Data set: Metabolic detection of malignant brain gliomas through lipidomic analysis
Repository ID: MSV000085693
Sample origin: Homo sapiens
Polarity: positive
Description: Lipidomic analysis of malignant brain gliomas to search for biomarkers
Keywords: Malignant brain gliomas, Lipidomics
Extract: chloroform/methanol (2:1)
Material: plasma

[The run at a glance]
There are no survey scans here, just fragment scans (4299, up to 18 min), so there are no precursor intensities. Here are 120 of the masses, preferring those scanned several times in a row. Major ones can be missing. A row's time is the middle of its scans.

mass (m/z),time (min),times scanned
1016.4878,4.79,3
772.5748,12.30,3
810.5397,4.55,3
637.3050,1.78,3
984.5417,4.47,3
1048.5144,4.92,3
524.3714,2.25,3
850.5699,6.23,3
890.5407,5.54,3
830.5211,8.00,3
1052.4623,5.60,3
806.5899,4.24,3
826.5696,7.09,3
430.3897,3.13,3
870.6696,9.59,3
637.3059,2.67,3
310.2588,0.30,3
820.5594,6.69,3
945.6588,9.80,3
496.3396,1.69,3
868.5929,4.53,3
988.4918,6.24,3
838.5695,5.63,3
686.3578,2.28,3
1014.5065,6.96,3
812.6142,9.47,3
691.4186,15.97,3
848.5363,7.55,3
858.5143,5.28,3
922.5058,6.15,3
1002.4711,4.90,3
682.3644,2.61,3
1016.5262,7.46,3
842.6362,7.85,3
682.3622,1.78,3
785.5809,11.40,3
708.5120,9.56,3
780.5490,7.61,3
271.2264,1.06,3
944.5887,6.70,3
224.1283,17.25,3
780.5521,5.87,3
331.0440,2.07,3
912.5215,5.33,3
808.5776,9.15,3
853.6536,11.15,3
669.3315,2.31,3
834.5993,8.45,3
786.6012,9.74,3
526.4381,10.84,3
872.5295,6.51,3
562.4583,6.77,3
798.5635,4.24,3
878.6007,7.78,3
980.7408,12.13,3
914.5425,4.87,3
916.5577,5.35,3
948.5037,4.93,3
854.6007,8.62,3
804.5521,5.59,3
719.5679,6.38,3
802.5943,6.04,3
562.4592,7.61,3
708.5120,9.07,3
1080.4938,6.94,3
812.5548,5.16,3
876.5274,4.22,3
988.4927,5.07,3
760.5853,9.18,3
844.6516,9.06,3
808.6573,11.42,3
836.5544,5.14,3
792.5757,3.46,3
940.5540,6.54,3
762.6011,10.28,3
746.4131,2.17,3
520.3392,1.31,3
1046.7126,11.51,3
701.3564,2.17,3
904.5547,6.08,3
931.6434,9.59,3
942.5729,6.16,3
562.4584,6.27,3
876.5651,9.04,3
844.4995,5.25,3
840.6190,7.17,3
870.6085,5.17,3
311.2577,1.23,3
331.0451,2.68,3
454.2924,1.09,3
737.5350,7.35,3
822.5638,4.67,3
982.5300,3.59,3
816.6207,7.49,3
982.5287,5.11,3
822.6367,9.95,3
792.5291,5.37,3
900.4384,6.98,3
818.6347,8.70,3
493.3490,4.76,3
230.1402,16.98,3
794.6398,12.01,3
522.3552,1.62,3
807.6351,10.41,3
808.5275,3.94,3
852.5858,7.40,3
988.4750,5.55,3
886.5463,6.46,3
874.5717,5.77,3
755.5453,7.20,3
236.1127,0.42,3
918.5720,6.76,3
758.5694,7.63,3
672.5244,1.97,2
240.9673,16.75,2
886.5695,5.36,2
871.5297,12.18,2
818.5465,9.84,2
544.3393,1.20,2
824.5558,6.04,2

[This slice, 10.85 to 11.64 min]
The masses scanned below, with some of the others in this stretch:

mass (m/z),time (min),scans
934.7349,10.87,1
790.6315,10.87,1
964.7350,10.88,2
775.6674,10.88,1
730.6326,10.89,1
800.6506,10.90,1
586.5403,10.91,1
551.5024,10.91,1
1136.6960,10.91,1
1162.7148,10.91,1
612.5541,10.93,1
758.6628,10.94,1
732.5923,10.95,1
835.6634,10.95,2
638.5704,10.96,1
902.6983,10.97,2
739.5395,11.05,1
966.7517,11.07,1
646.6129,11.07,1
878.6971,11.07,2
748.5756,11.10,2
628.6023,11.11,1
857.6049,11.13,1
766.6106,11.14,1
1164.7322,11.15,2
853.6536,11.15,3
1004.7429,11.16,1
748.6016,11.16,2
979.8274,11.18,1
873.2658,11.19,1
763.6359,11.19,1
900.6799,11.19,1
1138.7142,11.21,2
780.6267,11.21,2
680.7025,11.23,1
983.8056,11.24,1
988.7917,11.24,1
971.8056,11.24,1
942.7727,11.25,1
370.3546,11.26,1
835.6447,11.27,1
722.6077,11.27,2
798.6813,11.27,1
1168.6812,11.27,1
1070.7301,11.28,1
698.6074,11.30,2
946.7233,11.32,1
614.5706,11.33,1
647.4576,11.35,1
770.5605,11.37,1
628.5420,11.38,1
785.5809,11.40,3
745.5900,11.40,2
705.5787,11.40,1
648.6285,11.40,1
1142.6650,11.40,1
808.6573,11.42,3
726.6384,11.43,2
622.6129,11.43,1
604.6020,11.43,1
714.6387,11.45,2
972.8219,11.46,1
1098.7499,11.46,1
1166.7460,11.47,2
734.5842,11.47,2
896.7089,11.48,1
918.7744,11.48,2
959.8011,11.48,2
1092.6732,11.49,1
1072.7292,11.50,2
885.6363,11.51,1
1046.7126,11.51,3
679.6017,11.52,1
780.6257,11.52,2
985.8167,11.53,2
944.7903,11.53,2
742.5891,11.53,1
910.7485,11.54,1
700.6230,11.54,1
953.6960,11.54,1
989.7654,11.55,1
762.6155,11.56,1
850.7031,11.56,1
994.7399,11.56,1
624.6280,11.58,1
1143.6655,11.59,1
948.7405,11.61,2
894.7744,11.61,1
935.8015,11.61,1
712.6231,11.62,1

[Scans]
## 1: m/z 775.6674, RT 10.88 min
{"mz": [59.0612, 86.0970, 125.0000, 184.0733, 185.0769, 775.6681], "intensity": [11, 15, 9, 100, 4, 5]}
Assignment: Peaks explained: 86.0970 C5H12N+, 59.0612 C2H7N2+. Fragments are those of a sphingomyelin. Mass fits SM 39:0;O2, C44H91N2O6P, as [M+H]+. Sum composition; the individual chains are not resolved.

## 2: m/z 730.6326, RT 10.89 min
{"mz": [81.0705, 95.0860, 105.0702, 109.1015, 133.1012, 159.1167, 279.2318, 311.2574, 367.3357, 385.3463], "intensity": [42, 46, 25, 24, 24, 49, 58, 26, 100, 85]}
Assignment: Fragments: 385.3463 C27H45O+, 367.3357 C27H43+, 279.2318 C18H31O2+, 159.1167 C12H15+. C46H84NO5+; most likely C46H80O5 as [M+NH4]+. No structure assigned. Likely class: Steroids and steroid derivatives.

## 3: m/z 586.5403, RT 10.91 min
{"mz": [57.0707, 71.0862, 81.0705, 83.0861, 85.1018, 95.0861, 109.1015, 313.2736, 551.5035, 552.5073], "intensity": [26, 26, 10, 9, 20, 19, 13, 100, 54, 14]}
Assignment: Assigned ions: 551.5035 C35H67O4+, 313.2736 C19H37O3+, 95.0861 C7H11+, 85.1018 C6H13+, 71.0862 C5H11+, 57.0707 C4H9+. Fragments are those of a diacylglycerol. Mass fits DG 16:0_16:0, C35H68O5, as [M+NH4]+.

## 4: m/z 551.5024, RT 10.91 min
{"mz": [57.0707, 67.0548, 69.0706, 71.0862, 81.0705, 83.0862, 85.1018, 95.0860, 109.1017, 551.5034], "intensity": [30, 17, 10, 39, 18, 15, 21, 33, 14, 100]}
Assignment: Appears at about the same time as scan 3, and together they fit one molecule, C35H68O5, as [M+NH4]+ there and [M+H-H2O]+ here. The ion is then C35H67O4+.

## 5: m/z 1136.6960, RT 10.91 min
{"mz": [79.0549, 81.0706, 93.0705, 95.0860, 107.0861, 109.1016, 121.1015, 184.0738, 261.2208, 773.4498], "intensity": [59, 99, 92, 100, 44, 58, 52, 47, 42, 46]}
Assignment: Low-mass fragments fit 109.1016 C8H13+, 95.0860 C7H11+, 93.0705 C7H9+, 81.0706 C6H9+, 79.0549 C6H7+.

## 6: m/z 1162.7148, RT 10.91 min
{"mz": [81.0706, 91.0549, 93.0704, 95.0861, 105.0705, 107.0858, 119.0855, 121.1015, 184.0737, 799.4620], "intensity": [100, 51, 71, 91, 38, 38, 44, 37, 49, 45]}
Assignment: Low-mass fragments fit 119.0855 C9H11+, 95.0861 C7H11+, 93.0704 C7H9+, 91.0549 C7H7+, 81.0706 C6H9+. Often a marker: 91.0549 (benzyl or tropylium); isomers are possible.

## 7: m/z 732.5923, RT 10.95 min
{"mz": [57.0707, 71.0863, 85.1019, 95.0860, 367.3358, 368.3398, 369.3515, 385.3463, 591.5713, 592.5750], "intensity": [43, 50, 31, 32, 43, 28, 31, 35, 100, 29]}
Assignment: Ion formula probably C41H83NO7P+. Likely class: Glycerophospholipids. This scan alone may not settle the call.

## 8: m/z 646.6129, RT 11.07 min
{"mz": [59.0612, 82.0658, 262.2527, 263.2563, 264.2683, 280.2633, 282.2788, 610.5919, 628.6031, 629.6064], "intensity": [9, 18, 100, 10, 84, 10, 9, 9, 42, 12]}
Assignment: Peaks explained: 628.6031 C42H78NO2+, 264.2683 C18H34N+, 262.2527 C18H32N+. [M+H]+ of Cer 42:3;O2, C42H79NO3 (rule-based lipid annotation).

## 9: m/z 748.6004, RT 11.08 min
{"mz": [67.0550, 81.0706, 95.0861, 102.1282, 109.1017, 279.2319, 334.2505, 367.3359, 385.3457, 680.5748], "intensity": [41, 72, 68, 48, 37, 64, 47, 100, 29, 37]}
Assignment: Low-mass fragments fit 109.1017 C8H13+, 102.1282 C6H16N+, 95.0861 C7H11+, 81.0706 C6H9+, 67.0550 C5H7+.

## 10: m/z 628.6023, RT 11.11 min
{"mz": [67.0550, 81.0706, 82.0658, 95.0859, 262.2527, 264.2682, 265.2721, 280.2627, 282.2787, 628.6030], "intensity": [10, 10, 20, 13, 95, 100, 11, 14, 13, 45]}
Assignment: Comes out with scan 8, and the two masses fit one molecule, C42H79NO3, as [M+H]+ there and [M+H-H2O]+ here. So this ion is probably C42H78NO2+.

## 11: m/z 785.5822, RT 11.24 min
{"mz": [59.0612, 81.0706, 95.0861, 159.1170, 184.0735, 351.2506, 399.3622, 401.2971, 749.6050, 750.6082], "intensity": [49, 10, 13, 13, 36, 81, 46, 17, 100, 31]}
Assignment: Losses from the precursor: HCl to 749.6050. Low-mass fragments fit 159.1170 C12H15+, 95.0861 C7H11+, 81.0706 C6H9+, 59.0612 C2H7N2+.

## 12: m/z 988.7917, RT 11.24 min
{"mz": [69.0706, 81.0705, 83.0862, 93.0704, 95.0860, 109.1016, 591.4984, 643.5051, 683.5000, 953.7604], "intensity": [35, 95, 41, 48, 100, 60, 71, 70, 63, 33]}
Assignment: Losses from the precursor: H2O + NH3 to 953.7604. Low-mass fragments fit 109.1016 C8H13+, 95.0860 C7H11+, 93.0704 C7H9+, 83.0862 C6H11+, 81.0705 C6H9+.

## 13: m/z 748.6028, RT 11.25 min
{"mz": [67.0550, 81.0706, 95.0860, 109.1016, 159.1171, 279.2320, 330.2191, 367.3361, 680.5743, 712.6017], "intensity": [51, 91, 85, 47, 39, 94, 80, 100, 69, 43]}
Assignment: Formula candidates: C52H78NO2+, score 0.29; C45H82NO7+, score 0.17. Low-mass fragments fit 159.1171 C12H15+, 109.1016 C8H13+, 95.0860 C7H11+, 81.0706 C6H9+, 67.0550 C5H7+.

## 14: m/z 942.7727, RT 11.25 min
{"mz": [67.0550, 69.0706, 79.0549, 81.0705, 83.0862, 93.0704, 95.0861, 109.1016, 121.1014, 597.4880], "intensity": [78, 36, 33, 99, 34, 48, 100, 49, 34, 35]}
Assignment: Assigned ions: 109.1016 C8H13+, 95.0861 C7H11+, 93.0704 C7H9+, 81.0705 C6H9+, 69.0706 C5H9+, 67.0550 C5H7+. Ion formula probably C58H104NO8+.

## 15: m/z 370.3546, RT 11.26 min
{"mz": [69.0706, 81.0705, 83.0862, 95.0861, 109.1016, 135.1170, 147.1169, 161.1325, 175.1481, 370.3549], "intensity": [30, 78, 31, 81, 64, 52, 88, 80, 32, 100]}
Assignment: Ion formula C27H45+; adduct and structure open. Likely class: Steroids and steroid derivatives. What was isolated is the M+1 isotope of that ion.

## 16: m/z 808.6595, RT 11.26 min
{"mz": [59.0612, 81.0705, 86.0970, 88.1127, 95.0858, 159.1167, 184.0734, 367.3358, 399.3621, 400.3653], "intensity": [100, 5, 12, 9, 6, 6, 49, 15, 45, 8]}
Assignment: Low-mass fragments fit 95.0858 C7H11+, 88.1127 C5H14N+, 86.0970 C5H12N+, 81.0705 C6H9+, 59.0612 C2H7N2+.

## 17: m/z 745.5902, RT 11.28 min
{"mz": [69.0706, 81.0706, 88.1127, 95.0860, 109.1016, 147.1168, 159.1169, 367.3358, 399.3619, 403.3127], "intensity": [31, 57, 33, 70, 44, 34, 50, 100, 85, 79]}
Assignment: Formula candidates: C41H81N2O9+, score 0.16. Low-mass fragments fit 159.1169 C12H15+, 147.1168 C11H15+, 109.1016 C8H13+, 95.0860 C7H11+, 81.0706 C6H9+.

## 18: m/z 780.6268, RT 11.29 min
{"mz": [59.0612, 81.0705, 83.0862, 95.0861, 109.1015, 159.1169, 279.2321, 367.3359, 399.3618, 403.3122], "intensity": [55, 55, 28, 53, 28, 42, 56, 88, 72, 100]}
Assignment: Low-mass fragments fit 159.1169 C12H15+, 109.1015 C8H13+, 95.0861 C7H11+, 81.0705 C6H9+, 59.0612 C2H7N2+.

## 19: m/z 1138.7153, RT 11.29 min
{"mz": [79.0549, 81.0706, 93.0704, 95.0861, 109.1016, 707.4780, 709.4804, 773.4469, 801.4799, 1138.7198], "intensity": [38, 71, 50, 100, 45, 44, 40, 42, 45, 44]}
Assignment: Low-mass fragments fit 109.1016 C8H13+, 95.0861 C7H11+, 93.0704 C7H9+, 81.0706 C6H9+, 79.0549 C6H7+.

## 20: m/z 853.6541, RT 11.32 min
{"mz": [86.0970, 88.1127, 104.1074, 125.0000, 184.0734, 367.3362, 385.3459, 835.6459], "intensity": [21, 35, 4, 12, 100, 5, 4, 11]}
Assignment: Ion formula probably C47H95KN2O6P+. This ion alone may not settle the call.

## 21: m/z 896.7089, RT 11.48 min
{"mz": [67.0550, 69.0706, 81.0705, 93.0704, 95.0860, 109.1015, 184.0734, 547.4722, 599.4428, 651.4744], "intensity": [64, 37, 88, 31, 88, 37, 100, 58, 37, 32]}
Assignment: Fragment formulas: 547.4722 C35H63O4+, 95.0860 C7H11+, 81.0705 C6H9+, 67.0550 C5H7+. [M+H]+ of PC 44:3, C52H98NO8P (rule-based lipid annotation).

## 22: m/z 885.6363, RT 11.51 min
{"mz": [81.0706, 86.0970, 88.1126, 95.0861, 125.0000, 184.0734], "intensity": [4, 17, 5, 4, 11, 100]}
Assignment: Low-mass fragments fit 88.1126 C5H14N+, 86.0970 C5H12N+.

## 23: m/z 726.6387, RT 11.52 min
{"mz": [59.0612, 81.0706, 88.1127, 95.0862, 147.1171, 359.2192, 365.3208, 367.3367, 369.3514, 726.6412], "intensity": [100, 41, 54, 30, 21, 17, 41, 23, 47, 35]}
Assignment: Peaks explained: 369.3514 C27H45+, 365.3208 C27H41+, 81.0706 C6H9+. Ion formula probably C47H84NO4+.

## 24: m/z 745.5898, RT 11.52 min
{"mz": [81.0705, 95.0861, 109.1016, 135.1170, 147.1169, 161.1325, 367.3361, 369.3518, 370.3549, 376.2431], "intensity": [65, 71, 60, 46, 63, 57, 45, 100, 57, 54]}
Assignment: Low-mass fragments fit 161.1325 C12H17+, 147.1169 C11H15+, 109.1016 C8H13+, 95.0861 C7H11+, 81.0705 C6H9+.

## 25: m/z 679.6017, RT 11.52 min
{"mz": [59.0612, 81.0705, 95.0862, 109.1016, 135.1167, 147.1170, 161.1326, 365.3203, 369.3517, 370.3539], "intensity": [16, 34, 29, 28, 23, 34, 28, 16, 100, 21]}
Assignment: Formula candidates: C46H79O3+, score 0.74. If right, neutral C46H78O3, [M+H]+. Under C46H79O3+: fragments: 369.3517 C27H45+, 147.1170 C11H15+, 81.0705 C6H9+.

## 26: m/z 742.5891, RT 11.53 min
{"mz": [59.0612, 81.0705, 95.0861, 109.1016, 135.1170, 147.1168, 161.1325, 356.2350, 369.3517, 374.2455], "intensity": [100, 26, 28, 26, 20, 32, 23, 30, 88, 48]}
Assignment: Low-mass fragments fit 147.1168 C11H15+, 109.1016 C8H13+, 95.0861 C7H11+, 81.0705 C6H9+, 59.0612 C2H7N2+.

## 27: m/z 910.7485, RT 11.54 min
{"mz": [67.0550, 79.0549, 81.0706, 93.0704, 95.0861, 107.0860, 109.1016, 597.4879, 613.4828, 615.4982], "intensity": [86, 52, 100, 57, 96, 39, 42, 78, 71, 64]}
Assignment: Fragments: 597.4879 C39H65O4+, 95.0861 C7H11+, 81.0706 C6H9+, 67.0550 C5H7+. C57H100NO7+; most likely C57H96O7 as [M+NH4]+. No structure assigned. Likely class: Glycerolipids.

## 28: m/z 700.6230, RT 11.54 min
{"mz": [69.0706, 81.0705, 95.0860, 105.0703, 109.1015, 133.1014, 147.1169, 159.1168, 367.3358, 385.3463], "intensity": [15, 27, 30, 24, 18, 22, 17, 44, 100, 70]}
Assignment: Assigned product ions: 385.3463 C27H45O+, 367.3358 C27H43+, 159.1168 C12H15+, 105.0703 C8H9+, 95.0860 C7H11+, 81.0705 C6H9+. C45H82NO4+; most likely C45H78O4 as [M+NH4]+. No structure assigned. Likely class: Steroids and steroid derivatives.
Chance of each structure for C45H78O4 [M+NH4]+: CCCCCCCCC1OC1CCCCCCCC(=O)OC1CCC2(C)C3CCC4(C)C(C(C)CCCC(C)C)CCC4C3CC3OC32C1 0.25; CCCCCCC(O)CC=CCCCCCCCC(=O)OC1CC(O)CC2=CCC3C4CCC(C(C)CCCC(C)C)C4(C)CCC3C21C 0.05; CCCCCCCCCCCCCC1COC(C(=O)OC2CCC3(C)C(=CCC4C3CCC3(C)C(C(C)CCCC(C)C)CCC43)C2)CO1 0.04; other 0.66

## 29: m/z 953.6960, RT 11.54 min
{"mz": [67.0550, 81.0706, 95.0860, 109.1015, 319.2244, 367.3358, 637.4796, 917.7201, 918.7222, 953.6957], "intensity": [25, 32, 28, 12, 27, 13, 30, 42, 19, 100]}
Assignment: Losses from the precursor: HCl to 917.7201. Low-mass fragments fit 109.1015 C8H13+, 95.0860 C7H11+, 81.0706 C6H9+, 67.0550 C5H7+.

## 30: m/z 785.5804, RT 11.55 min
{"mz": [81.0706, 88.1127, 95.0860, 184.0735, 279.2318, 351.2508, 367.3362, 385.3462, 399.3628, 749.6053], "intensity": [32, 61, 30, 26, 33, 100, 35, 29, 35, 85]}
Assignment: Losses from the precursor: HCl to 749.6053. Low-mass fragments fit 95.0860 C7H11+, 88.1127 C5H14N+, 81.0706 C6H9+.

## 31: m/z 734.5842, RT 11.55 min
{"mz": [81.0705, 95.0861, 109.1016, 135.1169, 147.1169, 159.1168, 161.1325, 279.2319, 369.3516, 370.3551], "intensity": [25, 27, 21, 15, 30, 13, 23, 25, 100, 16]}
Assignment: Low-mass fragments fit 161.1325 C12H17+, 147.1169 C11H15+, 109.1016 C8H13+, 95.0861 C7H11+, 81.0705 C6H9+.

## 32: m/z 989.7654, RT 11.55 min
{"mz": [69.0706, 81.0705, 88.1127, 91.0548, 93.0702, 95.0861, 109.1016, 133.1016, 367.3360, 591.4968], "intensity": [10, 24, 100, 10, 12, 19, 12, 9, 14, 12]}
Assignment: Low-mass fragments fit 109.1016 C8H13+, 95.0861 C7H11+, 93.0702 C7H9+, 88.1127 C5H14N+, 81.0705 C6H9+.

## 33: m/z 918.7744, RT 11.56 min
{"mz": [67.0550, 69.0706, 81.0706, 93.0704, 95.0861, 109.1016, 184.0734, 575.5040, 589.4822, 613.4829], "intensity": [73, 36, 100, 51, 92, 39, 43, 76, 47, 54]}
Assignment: Low-mass fragments fit 109.1016 C8H13+, 95.0861 C7H11+, 93.0704 C7H9+, 81.0706 C6H9+, 67.0550 C5H7+.

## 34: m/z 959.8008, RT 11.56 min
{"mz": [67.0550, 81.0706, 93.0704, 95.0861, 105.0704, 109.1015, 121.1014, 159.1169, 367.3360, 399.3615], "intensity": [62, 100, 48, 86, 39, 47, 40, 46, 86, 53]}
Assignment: Low-mass fragments fit 109.1015 C8H13+, 95.0861 C7H11+, 93.0704 C7H9+, 81.0706 C6H9+, 67.0550 C5H7+.

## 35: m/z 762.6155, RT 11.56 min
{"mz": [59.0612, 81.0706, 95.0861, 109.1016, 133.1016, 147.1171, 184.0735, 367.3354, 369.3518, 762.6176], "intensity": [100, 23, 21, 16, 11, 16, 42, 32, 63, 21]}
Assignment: Low-mass fragments fit 147.1171 C11H15+, 109.1016 C8H13+, 95.0861 C7H11+, 81.0706 C6H9+, 59.0612 C2H7N2+.

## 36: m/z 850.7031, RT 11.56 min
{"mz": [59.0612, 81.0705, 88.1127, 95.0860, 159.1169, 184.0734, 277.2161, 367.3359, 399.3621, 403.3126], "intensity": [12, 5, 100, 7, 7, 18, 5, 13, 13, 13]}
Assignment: Low-mass fragments fit 159.1169 C12H15+, 95.0860 C7H11+, 88.1127 C5H14N+, 59.0612 C2H7N2+.

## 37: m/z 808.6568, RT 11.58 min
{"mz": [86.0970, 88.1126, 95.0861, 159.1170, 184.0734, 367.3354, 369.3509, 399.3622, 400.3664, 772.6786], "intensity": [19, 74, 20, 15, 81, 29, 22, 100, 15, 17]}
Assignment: Low-mass fragments fit 159.1170 C12H15+, 95.0861 C7H11+, 88.1126 C5H14N+, 86.0970 C5H12N+.

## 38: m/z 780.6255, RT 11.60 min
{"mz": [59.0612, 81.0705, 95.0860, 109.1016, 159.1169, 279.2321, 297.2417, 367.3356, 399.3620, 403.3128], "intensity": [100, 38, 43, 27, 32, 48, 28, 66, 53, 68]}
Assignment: Low-mass fragments fit 159.1169 C12H15+, 109.1016 C8H13+, 95.0860 C7H11+, 81.0705 C6H9+, 59.0612 C2H7N2+.

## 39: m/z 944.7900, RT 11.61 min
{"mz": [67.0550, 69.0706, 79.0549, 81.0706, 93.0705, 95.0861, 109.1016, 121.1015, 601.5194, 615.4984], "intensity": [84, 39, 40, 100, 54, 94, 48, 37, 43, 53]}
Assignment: Fragments: 95.0861 C7H11+, 81.0706 C6H9+. C58H106NO8+; most likely C58H102O8 as [M+NH4]+. No structure assigned.

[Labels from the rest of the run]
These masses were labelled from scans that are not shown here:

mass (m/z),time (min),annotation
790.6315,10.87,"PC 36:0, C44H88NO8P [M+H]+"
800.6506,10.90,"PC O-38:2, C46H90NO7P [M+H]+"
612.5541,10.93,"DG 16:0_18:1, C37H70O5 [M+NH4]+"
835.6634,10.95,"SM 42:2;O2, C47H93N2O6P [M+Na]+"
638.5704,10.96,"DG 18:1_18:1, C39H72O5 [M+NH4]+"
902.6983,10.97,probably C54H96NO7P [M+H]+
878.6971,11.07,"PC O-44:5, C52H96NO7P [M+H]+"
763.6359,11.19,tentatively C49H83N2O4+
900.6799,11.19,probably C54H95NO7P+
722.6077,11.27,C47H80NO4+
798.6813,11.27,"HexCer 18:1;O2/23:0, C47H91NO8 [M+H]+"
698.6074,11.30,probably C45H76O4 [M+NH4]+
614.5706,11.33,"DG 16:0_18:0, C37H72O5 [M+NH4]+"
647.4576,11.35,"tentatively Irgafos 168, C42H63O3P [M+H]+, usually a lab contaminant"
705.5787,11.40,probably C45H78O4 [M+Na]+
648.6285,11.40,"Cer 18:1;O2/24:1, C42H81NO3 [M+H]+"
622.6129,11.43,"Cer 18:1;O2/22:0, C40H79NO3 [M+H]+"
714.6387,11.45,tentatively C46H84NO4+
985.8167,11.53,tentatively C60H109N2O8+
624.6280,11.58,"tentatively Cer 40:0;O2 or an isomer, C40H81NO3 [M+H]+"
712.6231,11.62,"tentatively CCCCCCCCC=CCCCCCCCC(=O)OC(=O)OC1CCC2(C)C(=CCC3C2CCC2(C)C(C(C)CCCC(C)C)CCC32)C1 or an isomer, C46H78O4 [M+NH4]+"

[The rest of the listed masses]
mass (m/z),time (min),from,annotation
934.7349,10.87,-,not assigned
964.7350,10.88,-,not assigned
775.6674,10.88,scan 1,"SM 39:0;O2, C44H91N2O6P [M+H]+"
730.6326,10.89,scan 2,probably C46H80O5 [M+NH4]+
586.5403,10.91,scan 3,"DG 16:0_16:0, C35H68O5 [M+NH4]+"
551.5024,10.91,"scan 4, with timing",probably [M+H-H2O]+ of the molecule that gives 586.5403 (DG 16:0_16:0)
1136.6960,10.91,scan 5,not assigned
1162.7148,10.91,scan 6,not assigned
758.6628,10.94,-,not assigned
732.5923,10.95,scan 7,tentatively C41H83NO7P+
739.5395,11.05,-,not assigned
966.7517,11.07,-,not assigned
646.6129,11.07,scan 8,"Cer 42:3;O2, C42H79NO3 [M+H]+"
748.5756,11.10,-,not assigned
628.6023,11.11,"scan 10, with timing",probably [M+H-H2O]+ of the molecule that gives 646.6129 (Cer 42:3;O2)
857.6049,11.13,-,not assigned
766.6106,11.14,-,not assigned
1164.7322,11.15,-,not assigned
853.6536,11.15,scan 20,tentatively C47H95KN2O6P+
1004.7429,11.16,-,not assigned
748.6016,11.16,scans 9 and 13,not assigned
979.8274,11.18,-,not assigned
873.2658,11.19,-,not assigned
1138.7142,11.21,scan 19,not assigned
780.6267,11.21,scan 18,not assigned
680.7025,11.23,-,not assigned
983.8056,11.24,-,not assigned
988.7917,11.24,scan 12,not assigned
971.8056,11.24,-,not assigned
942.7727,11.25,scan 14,tentatively C58H104NO8+
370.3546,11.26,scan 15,perhaps an isotope peak of C27H45+
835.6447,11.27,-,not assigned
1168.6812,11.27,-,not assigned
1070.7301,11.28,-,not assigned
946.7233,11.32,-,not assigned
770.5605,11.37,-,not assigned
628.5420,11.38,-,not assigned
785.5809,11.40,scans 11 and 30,not assigned
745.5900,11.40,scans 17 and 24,not assigned
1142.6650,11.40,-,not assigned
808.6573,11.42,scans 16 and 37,not assigned
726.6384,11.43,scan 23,tentatively C47H84NO4+
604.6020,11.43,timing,probably [M+H-H2O]+ of the molecule that gives 622.6129 (Cer 18:1;O2/22:0)
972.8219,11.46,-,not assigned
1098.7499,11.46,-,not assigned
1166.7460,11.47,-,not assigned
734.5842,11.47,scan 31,not assigned
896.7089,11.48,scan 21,"PC 44:3, C52H98NO8P [M+H]+"
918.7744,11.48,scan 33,not assigned
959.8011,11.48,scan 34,not assigned
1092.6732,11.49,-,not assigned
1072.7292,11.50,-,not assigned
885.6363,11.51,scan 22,not assigned
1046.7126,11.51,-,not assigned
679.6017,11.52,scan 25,not assigned
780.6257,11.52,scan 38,not assigned
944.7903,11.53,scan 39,probably C58H102O8 [M+NH4]+
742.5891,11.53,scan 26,not assigned
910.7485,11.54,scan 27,probably C57H96O7 [M+NH4]+
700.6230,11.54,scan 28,probably C45H78O4 [M+NH4]+
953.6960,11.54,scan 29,not assigned
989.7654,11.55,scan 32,not assigned
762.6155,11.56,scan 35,not assigned
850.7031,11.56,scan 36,not assigned
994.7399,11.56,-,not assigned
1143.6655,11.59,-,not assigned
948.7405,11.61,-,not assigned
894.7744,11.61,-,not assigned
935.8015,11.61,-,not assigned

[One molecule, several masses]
- At 10.91 min, 2 masses probably come from one molecule, DG 16:0_16:0 (C35H68O5): 586.5403 [M+NH4]+ and 551.5024 [M+H-H2O]+.
- At 11.07 min, 2 masses probably come from one molecule, Cer 42:3;O2 (C42H79NO3): 646.6129 [M+H]+ and 628.6023 [M+H-H2O]+.
- At 11.43 min, 2 masses probably come from one molecule, Cer 18:1;O2/22:0 (C40H79NO3): 622.6129 [M+H]+ and 604.6020 [M+H-H2O]+.